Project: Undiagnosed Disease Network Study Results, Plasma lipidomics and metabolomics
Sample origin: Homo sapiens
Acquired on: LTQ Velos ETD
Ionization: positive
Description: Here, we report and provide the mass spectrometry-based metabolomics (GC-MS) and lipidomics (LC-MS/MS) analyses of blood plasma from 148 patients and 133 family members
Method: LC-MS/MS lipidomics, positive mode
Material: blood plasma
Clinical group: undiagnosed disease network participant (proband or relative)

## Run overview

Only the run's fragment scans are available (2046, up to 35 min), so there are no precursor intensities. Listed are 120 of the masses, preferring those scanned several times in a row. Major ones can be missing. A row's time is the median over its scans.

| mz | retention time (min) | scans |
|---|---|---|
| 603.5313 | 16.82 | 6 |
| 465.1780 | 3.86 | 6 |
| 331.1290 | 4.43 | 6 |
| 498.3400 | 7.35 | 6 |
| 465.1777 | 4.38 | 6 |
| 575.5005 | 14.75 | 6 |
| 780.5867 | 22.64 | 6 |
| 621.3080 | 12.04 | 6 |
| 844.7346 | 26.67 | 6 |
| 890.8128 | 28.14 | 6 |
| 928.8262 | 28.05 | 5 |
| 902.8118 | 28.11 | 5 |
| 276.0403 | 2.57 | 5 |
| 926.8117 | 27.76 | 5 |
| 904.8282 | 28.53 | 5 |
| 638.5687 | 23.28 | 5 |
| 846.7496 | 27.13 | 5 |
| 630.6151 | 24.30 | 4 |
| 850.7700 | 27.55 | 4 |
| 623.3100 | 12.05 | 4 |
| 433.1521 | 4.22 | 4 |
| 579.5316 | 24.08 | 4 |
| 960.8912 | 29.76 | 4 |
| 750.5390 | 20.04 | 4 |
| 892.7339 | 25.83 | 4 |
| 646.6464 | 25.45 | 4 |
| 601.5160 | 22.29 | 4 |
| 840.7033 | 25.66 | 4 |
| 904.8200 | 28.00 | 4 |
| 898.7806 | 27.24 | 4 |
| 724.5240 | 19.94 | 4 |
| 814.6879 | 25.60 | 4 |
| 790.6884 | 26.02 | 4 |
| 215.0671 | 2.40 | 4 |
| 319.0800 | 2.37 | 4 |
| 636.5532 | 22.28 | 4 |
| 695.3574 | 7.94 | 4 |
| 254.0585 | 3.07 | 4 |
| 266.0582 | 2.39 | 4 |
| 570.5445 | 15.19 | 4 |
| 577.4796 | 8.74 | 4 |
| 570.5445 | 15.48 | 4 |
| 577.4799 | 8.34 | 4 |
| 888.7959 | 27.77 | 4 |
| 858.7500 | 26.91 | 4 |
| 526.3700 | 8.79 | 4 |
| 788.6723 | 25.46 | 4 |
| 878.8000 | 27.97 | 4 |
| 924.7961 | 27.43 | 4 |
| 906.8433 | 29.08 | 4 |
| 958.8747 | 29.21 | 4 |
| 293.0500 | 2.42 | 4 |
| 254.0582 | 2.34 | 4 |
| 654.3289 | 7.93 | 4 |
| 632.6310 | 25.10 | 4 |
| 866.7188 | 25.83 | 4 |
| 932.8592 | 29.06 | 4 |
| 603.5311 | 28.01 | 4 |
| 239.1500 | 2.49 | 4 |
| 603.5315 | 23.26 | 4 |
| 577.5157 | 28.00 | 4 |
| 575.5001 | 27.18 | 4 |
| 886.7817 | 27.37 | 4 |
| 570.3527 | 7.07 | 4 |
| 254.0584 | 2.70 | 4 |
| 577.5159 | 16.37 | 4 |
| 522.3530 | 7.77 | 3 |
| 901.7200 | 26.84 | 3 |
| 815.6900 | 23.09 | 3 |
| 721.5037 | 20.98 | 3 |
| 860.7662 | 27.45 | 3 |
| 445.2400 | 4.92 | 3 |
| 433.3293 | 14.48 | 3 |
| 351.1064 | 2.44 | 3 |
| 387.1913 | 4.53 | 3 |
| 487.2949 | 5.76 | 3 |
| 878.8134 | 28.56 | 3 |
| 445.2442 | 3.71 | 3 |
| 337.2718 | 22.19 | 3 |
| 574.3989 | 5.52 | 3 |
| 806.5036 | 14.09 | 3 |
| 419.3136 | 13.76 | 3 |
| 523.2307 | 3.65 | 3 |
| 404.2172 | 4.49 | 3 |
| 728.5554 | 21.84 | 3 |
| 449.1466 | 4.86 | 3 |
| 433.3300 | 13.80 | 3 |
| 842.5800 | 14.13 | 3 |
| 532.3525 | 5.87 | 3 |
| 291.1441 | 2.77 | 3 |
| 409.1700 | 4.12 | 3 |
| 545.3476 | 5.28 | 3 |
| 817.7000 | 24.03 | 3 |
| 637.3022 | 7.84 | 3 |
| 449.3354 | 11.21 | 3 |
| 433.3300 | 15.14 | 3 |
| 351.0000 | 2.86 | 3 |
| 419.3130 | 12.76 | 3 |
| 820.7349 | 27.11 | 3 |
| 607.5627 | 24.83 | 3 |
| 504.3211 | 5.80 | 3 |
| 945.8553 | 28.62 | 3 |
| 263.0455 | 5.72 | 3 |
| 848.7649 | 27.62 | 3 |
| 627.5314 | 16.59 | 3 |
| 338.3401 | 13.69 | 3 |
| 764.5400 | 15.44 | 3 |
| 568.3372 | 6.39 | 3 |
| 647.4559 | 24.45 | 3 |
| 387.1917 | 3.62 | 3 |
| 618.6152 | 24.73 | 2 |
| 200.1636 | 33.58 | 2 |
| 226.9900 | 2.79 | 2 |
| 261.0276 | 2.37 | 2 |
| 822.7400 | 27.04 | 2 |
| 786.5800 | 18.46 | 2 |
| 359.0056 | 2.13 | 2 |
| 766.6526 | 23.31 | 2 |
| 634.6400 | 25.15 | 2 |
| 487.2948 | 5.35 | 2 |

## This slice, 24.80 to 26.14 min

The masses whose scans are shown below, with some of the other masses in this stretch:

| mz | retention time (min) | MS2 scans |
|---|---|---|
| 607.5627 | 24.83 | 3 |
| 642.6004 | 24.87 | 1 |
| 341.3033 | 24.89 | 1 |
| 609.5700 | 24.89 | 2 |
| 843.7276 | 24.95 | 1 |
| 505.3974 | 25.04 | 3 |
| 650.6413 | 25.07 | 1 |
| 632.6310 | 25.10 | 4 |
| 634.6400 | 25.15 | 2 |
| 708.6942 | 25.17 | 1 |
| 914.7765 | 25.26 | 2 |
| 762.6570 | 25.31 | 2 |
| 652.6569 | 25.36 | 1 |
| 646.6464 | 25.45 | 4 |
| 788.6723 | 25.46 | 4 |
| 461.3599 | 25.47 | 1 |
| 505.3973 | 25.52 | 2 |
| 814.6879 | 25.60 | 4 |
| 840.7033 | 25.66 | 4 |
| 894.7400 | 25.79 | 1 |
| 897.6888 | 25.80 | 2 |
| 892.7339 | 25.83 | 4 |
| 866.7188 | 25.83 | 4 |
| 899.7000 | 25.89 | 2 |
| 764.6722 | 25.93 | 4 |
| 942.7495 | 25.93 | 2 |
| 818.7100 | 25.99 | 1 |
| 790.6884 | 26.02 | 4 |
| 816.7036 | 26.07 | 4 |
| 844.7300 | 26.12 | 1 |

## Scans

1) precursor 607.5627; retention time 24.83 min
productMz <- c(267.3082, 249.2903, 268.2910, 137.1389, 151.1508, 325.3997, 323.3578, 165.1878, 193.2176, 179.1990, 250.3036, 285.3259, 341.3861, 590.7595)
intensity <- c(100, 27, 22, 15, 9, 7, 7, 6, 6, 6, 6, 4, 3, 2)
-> Composition C39H75O4+; not identified further. A better scan would help confirm this. Much of the strong signal is not assigned to this ion.

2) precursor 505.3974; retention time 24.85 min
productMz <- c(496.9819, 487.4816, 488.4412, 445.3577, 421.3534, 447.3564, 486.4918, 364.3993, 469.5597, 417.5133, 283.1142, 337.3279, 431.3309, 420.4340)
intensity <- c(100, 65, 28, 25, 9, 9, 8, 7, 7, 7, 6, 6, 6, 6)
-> Best ion formula, uncertain: C30H53N2O4+. A better scan would help confirm this. Much of the strong signal is not assigned to this ion.

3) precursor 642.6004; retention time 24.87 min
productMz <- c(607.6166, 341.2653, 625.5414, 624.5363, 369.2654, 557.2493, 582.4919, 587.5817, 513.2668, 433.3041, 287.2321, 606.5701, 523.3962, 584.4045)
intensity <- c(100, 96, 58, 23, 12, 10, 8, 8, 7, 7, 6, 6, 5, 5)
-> Best ion formula, uncertain: C39H80NO5+. A better scan would help confirm this.

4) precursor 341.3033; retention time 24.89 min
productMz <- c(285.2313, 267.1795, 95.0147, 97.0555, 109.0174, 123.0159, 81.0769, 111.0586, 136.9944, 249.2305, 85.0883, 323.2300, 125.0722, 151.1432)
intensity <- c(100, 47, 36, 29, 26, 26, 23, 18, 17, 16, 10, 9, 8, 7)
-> Best ion formula, uncertain: C21H41O3+. A better scan would help confirm this. Much of the strong signal is not assigned to this ion.

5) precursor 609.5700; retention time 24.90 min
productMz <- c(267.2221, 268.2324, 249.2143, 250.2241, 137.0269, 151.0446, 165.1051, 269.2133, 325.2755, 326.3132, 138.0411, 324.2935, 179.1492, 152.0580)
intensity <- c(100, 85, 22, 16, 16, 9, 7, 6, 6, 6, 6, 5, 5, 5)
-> Best ion formula, uncertain: C39H75O4+. What was isolated is the M+2 isotope of that ion.

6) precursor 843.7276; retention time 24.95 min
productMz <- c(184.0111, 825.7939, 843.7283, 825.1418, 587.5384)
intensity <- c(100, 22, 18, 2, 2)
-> Best ion formula, uncertain: C49H100N2O6P+. A better scan would help confirm this.

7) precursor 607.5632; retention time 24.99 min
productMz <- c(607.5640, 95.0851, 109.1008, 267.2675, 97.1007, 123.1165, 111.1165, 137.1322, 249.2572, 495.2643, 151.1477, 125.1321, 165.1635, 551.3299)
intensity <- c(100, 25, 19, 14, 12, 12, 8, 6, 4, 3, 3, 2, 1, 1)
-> Composition C39H75O4+; not identified further. Class: Glycerolipids.
Fragment ions:
- m/z 607.5640 C39H75O4+ precursor
- m/z 267.2675 C18H35O+
- m/z 249.2572 C18H33+
- m/z 165.1635 C12H21+
- m/z 151.1477 C11H19+
- m/z 137.1322 C10H17+
- m/z 125.1321 C9H17+
- m/z 123.1165 C9H15+
- m/z 111.1165 C8H15+
- m/z 109.1008 C8H13+
- m/z 97.1007 C7H13+
- m/z 95.0851 C7H11+

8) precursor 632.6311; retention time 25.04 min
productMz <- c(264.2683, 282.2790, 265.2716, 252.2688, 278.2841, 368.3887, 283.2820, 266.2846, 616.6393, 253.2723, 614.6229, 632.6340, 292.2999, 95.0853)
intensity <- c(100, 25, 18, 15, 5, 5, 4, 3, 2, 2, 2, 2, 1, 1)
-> Level 3: Cer 18:1;O2/24:0 | C42H83NO3 | [M+H-H2O]+.
Fragment ions:
- m/z 632.6340 C42H82NO2+ precursor
- m/z 368.3887 C24H50NO+
- m/z 282.2790 C18H36NO+
- m/z 278.2841 C19H36N+
- m/z 264.2683 C18H34N+
- m/z 252.2688 C17H34N+

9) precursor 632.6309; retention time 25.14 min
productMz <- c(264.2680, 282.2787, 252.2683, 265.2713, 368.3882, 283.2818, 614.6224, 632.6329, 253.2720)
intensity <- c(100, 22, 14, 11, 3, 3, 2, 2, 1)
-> Composition C42H82NO2+; not identified further. Class: Sphingolipids.
Fragment ions:
- m/z 632.6329 C42H82NO2+ precursor
- m/z 282.2787 C18H36NO+
- m/z 264.2680 C18H34N+
- m/z 252.2683 C17H34N+

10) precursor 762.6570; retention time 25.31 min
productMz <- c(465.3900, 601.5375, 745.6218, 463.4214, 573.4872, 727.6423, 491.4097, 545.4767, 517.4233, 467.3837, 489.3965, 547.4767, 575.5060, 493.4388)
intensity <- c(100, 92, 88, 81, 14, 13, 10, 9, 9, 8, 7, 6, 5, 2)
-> Level 3: TG 44:3 | C47H84O6 | [M+NH4]+. Sum composition; the individual chains are not resolved.
Fragment ions:
- m/z 601.5375 C36H73O6+
- m/z 573.4872 C37H65O4+
- m/z 545.4767 C32H65O6+
- m/z 517.4233 C33H57O4+
- m/z 491.4097 C31H55O4+

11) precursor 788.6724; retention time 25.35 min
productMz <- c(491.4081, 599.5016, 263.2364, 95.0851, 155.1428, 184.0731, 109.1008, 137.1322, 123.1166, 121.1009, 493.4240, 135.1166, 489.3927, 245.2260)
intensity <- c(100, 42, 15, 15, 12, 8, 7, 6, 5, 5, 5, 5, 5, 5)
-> [M+NH4]+ of TG 46:4, C49H86O6 (rule-based lipid annotation). Sum composition; the individual chains are not resolved.
Fragment ions:
- m/z 599.5016 C39H67O4+
- m/z 493.4240 C31H57O4+
- m/z 491.4081 C31H55O4+
- m/z 489.3927 C31H53O4+
- m/z 263.2364 C18H31O+
- m/z 245.2260 C18H29+
- m/z 155.1428 C10H19O+
- m/z 137.1322 C10H17+
- m/z 135.1166 C10H15+
- m/z 123.1166 C9H15+
- m/z 121.1009 C9H13+
- m/z 109.1008 C8H13+
- m/z 95.0851 C7H11+

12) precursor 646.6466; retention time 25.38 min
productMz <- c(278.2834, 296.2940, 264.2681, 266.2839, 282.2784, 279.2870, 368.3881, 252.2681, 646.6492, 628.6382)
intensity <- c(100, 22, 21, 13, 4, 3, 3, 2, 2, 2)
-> Composition C43H84NO2+; not identified further. Class: Sphingolipids.
Fragment ions:
- m/z 646.6492 C43H84NO2+ precursor
- m/z 296.2940 C19H38NO+
- m/z 278.2834 C19H36N+
- m/z 266.2839 C18H36N+
- m/z 264.2681 C18H34N+

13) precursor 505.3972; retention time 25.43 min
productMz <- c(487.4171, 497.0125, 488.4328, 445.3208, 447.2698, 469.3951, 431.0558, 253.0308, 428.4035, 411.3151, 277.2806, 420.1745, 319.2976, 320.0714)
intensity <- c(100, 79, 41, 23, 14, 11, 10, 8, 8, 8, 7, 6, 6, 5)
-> Composition C30H53N2O4+; not identified further. A better scan would help confirm this. Much of the strong signal is not assigned to this ion.

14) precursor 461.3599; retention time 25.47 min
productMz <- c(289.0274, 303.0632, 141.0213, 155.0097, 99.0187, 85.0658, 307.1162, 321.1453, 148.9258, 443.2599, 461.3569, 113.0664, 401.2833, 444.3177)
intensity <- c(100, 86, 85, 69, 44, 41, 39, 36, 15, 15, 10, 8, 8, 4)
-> Composition C29H49O4+; not identified further. A better scan would help confirm this. Much of the strong signal is not assigned to this ion.

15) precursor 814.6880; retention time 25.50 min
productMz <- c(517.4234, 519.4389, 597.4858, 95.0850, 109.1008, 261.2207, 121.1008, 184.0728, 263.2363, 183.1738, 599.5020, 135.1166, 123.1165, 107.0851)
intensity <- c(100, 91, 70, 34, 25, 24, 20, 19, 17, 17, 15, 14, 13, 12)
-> Lipid: TG 48:5 (C51H88O6, [M+NH4]+).
Fragment ions:
- m/z 599.5020 C39H67O4+
- m/z 597.4858 C39H65O4+
- m/z 519.4389 C33H59O4+
- m/z 517.4234 C33H57O4+
- m/z 263.2363 C18H31O+
- m/z 261.2207 C18H29O+
- m/z 183.1738 C12H23O+
- m/z 135.1166 C10H15+
- m/z 123.1165 C9H15+
- m/z 121.1008 C9H13+
- m/z 109.1008 C8H13+
- m/z 107.0851 C8H11+
- m/z 95.0850 C7H11+

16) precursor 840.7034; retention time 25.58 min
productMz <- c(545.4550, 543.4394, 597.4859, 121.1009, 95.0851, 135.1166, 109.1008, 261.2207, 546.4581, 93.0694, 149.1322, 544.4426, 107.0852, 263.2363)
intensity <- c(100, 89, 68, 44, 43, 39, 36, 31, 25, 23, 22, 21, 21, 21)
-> [M+NH4]+ of TG 50:6, C53H90O6 (rule-based lipid annotation).
Fragment ions:
- m/z 597.4859 C39H65O4+
- m/z 545.4550 C35H61O4+
- m/z 543.4394 C35H59O4+
- m/z 263.2363 C18H31O+
- m/z 261.2207 C18H29O+
- m/z 149.1322 C11H17+
- m/z 135.1166 C10H15+
- m/z 121.1009 C9H13+
- m/z 109.1008 C8H13+
- m/z 107.0852 C8H11+
- m/z 95.0851 C7H11+
- m/z 93.0694 C7H9+

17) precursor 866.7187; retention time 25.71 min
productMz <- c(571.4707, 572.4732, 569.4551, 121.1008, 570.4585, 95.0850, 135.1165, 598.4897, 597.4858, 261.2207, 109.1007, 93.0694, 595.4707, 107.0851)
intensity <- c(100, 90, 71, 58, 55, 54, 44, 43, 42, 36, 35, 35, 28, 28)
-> [M+NH4]+ of TG 52:7, C55H92O6 (rule-based lipid annotation).
Fragment ions:
- m/z 597.4858 C39H65O4+
- m/z 595.4707 C39H63O4+
- m/z 571.4707 C37H63O4+
- m/z 569.4551 C37H61O4+
- m/z 261.2207 C18H29O+
- m/z 135.1165 C10H15+
- m/z 121.1008 C9H13+
- m/z 109.1007 C8H13+
- m/z 107.0851 C8H11+
- m/z 95.0850 C7H11+
- m/z 93.0694 C7H9+

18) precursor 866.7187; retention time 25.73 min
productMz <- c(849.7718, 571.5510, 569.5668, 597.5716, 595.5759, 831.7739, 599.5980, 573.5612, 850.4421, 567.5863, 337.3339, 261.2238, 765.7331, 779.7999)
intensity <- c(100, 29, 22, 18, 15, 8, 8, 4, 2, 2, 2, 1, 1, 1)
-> Best ion formula, uncertain: C55H96NO6+. Much of the strong signal is not assigned to this ion.

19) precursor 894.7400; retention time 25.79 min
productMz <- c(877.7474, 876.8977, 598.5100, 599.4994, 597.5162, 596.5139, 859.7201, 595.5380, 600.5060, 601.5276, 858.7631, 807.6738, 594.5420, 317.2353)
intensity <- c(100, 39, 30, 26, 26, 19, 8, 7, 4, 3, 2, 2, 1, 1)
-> Best ion formula, uncertain: C57H98NO6+. What was isolated is the M+2 isotope of that ion.

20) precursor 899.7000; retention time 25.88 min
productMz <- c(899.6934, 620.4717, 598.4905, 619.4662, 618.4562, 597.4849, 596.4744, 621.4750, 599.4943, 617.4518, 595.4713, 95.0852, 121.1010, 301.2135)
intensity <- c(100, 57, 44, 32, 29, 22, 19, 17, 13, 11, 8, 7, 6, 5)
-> Small ions: 121.1010 C9H13+, 95.0852 C7H11+.

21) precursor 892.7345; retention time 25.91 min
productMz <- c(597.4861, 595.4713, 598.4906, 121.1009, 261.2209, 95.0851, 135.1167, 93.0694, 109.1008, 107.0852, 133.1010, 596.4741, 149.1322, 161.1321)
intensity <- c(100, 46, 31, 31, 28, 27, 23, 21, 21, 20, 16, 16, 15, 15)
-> Level 3: TG 54:8 | C57H94O6 | [M+NH4]+.
Fragment ions:
- m/z 597.4861 C39H65O4+
- m/z 595.4713 C39H63O4+
- m/z 261.2209 C18H29O+
- m/z 161.1321 C12H17+
- m/z 149.1322 C11H17+
- m/z 135.1167 C10H15+
- m/z 133.1010 C10H13+
- m/z 121.1009 C9H13+
- m/z 109.1008 C8H13+
- m/z 107.0852 C8H11+
- m/z 95.0851 C7H11+
- m/z 93.0694 C7H9+

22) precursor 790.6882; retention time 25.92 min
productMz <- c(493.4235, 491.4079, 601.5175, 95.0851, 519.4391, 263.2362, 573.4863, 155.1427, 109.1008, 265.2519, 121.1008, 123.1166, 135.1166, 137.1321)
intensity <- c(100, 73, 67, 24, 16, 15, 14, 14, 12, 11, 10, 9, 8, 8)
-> triacylglycerol; TG 46:3; C49H88O6; [M+NH4]+.
Fragment ions:
- m/z 601.5175 C39H69O4+
- m/z 573.4863 C37H65O4+
- m/z 519.4391 C33H59O4+
- m/z 493.4235 C31H57O4+
- m/z 491.4079 C31H55O4+
- m/z 265.2519 C18H33O+
- m/z 263.2362 C18H31O+
- m/z 155.1427 C10H19O+
- m/z 137.1321 C10H17+
- m/z 135.1166 C10H15+
- m/z 123.1166 C9H15+
- m/z 121.1008 C9H13+
- m/z 109.1008 C8H13+
- m/z 95.0851 C7H11+

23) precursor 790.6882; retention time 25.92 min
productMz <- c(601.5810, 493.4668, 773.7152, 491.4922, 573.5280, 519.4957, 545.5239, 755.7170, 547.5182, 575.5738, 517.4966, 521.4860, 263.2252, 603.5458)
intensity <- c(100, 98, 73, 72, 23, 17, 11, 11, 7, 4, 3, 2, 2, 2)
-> Composition C49H92NO6+; not identified further. A better scan would help confirm this.

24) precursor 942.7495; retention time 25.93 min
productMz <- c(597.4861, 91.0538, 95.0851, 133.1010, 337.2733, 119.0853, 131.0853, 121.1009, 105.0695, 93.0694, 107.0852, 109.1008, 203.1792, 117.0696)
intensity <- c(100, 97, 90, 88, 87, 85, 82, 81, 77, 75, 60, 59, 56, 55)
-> Level 3: TG 58:11 | C61H96O6 | [M+NH4]+.
Fragment ions:
- m/z 597.4861 C39H65O4+
- m/z 337.2733 C21H37O3+
- m/z 203.1792 C15H23+
- m/z 133.1010 C10H13+
- m/z 131.0853 C10H11+
- m/z 121.1009 C9H13+
- m/z 119.0853 C9H11+
- m/z 117.0696 C9H9+
- m/z 109.1008 C8H13+
- m/z 107.0852 C8H11+
- m/z 105.0695 C8H9+
- m/z 95.0851 C7H11+
- m/z 93.0694 C7H9+
- m/z 91.0538 C7H7+

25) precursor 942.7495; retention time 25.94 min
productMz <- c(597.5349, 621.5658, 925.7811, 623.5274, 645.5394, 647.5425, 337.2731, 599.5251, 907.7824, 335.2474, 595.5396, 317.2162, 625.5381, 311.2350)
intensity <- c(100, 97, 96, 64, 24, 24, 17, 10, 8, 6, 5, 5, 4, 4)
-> Composition C61H100NO6+; not identified further. A better scan would help confirm this.

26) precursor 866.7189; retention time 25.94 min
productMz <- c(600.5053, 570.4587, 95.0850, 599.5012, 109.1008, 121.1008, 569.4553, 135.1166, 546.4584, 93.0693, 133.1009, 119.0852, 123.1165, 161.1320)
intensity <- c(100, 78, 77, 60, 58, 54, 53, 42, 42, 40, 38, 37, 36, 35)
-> triacylglycerol; TG 52:7; C55H92O6; [M+NH4]+. Only the total of carbons and double bonds is known.
Fragment ions:
- m/z 599.5012 C39H67O4+
- m/z 569.4553 C37H61O4+
- m/z 161.1320 C12H17+
- m/z 135.1166 C10H15+
- m/z 133.1009 C10H13+
- m/z 123.1165 C9H15+
- m/z 121.1008 C9H13+
- m/z 119.0852 C9H11+
- m/z 109.1008 C8H13+
- m/z 95.0850 C7H11+
- m/z 93.0693 C7H9+

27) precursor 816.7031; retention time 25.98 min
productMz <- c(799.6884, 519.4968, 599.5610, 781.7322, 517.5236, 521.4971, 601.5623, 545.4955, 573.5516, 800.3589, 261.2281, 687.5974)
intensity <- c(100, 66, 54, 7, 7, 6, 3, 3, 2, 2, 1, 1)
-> Best ion formula, uncertain: C51H94NO6+.

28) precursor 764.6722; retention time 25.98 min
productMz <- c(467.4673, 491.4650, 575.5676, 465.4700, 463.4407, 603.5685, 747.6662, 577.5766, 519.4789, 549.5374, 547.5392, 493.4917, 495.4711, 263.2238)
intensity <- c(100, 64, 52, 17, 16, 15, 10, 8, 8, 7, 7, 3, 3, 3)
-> Composition C47H90NO6+; not identified further. A better scan would help confirm this.

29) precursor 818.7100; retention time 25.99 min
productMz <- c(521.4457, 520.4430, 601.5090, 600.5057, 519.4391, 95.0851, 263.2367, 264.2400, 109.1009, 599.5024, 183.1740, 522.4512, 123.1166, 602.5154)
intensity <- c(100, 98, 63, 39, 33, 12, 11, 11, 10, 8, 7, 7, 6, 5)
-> Best ion formula, uncertain: C51H94NO6+. What was isolated is the M+2 isotope of that ion.

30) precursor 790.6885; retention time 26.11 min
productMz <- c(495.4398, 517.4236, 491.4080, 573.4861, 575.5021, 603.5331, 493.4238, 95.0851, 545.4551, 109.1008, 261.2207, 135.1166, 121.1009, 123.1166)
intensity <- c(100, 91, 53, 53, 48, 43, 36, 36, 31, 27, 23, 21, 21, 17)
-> triacylglycerol; TG 46:3; C49H88O6; [M+NH4]+. Only the total of carbons and double bonds is known.
Fragment ions:
- m/z 603.5331 C39H71O4+
- m/z 575.5021 C37H67O4+
- m/z 573.4861 C37H65O4+
- m/z 545.4551 C35H61O4+
- m/z 517.4236 C33H57O4+
- m/z 495.4398 C31H59O4+
- m/z 493.4238 C31H57O4+
- m/z 491.4080 C31H55O4+
- m/z 261.2207 C18H29O+
- m/z 135.1166 C10H15+
- m/z 123.1166 C9H15+
- m/z 121.1009 C9H13+
- m/z 109.1008 C8H13+
- m/z 95.0851 C7H11+

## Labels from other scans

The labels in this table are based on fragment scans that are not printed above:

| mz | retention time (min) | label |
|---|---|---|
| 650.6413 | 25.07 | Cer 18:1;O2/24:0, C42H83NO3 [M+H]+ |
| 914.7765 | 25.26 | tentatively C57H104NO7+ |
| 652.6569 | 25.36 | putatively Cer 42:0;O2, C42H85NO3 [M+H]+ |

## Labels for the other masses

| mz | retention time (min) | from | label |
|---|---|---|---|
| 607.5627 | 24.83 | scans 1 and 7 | probably C39H75O4+ (the spectrum may be mixed) |
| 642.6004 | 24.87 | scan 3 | tentatively C39H80NO5+ |
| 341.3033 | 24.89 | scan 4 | tentatively C21H41O3+ (the spectrum may be mixed) |
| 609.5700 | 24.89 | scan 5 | perhaps an isotope peak of C39H75O4+ |
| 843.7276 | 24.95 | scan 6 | tentatively C49H100N2O6P+ |
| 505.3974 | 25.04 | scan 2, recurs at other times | tentatively C30H53N2O4+ (the spectrum may be mixed) (perhaps background, or a peak's tail) |
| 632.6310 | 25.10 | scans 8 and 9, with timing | probably [M+H-H2O]+ of the molecule that gives 650.6413 (Cer 18:1;O2/24:0) |
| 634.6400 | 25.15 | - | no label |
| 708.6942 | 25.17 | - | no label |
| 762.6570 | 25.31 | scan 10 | TG 44:3, C47H84O6 [M+NH4]+ |
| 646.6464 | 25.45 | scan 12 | C43H84NO2+ |
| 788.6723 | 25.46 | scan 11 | TG 46:4, C49H86O6 [M+NH4]+ |
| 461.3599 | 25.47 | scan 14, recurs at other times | probably C29H49O4+ (the spectrum may be mixed) (perhaps background, or a peak's tail) |
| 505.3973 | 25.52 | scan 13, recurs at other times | probably C30H53N2O4+ (the spectrum may be mixed) (perhaps background, or a peak's tail) |
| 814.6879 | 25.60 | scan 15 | TG 48:5, C51H88O6 [M+NH4]+ |
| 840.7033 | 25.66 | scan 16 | TG 50:6, C53H90O6 [M+NH4]+ |
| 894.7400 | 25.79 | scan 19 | perhaps an isotope peak of C57H98NO6+ |
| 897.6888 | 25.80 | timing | probably [M+Na]+ of the molecule that gives 892.7339 (TG 54:8) |
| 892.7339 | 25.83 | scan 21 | TG 54:8, C57H94O6 [M+NH4]+ |
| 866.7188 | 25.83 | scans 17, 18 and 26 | TG 52:7, C55H92O6 [M+NH4]+ |
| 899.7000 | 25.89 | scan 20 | no label |
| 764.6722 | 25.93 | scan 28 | probably C47H90NO6+ |
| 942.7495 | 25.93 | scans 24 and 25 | TG 58:11, C61H96O6 [M+NH4]+ |
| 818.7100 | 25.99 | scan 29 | perhaps an isotope peak of C51H94NO6+ |
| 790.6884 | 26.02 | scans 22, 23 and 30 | TG 46:3, C49H88O6 [M+NH4]+ |
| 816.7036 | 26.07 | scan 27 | tentatively C51H94NO6+ |
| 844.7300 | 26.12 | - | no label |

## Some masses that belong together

- At 25.07 min, 2 masses probably come from one molecule, Cer 18:1;O2/24:0 (C42H83NO3): 650.6413 [M+H]+ and 632.6310 [M+H-H2O]+.
- At 25.83 min, 2 masses probably come from one molecule, TG 54:8 (C57H94O6): 892.7339 [M+NH4]+ and 897.6888 [M+Na]+.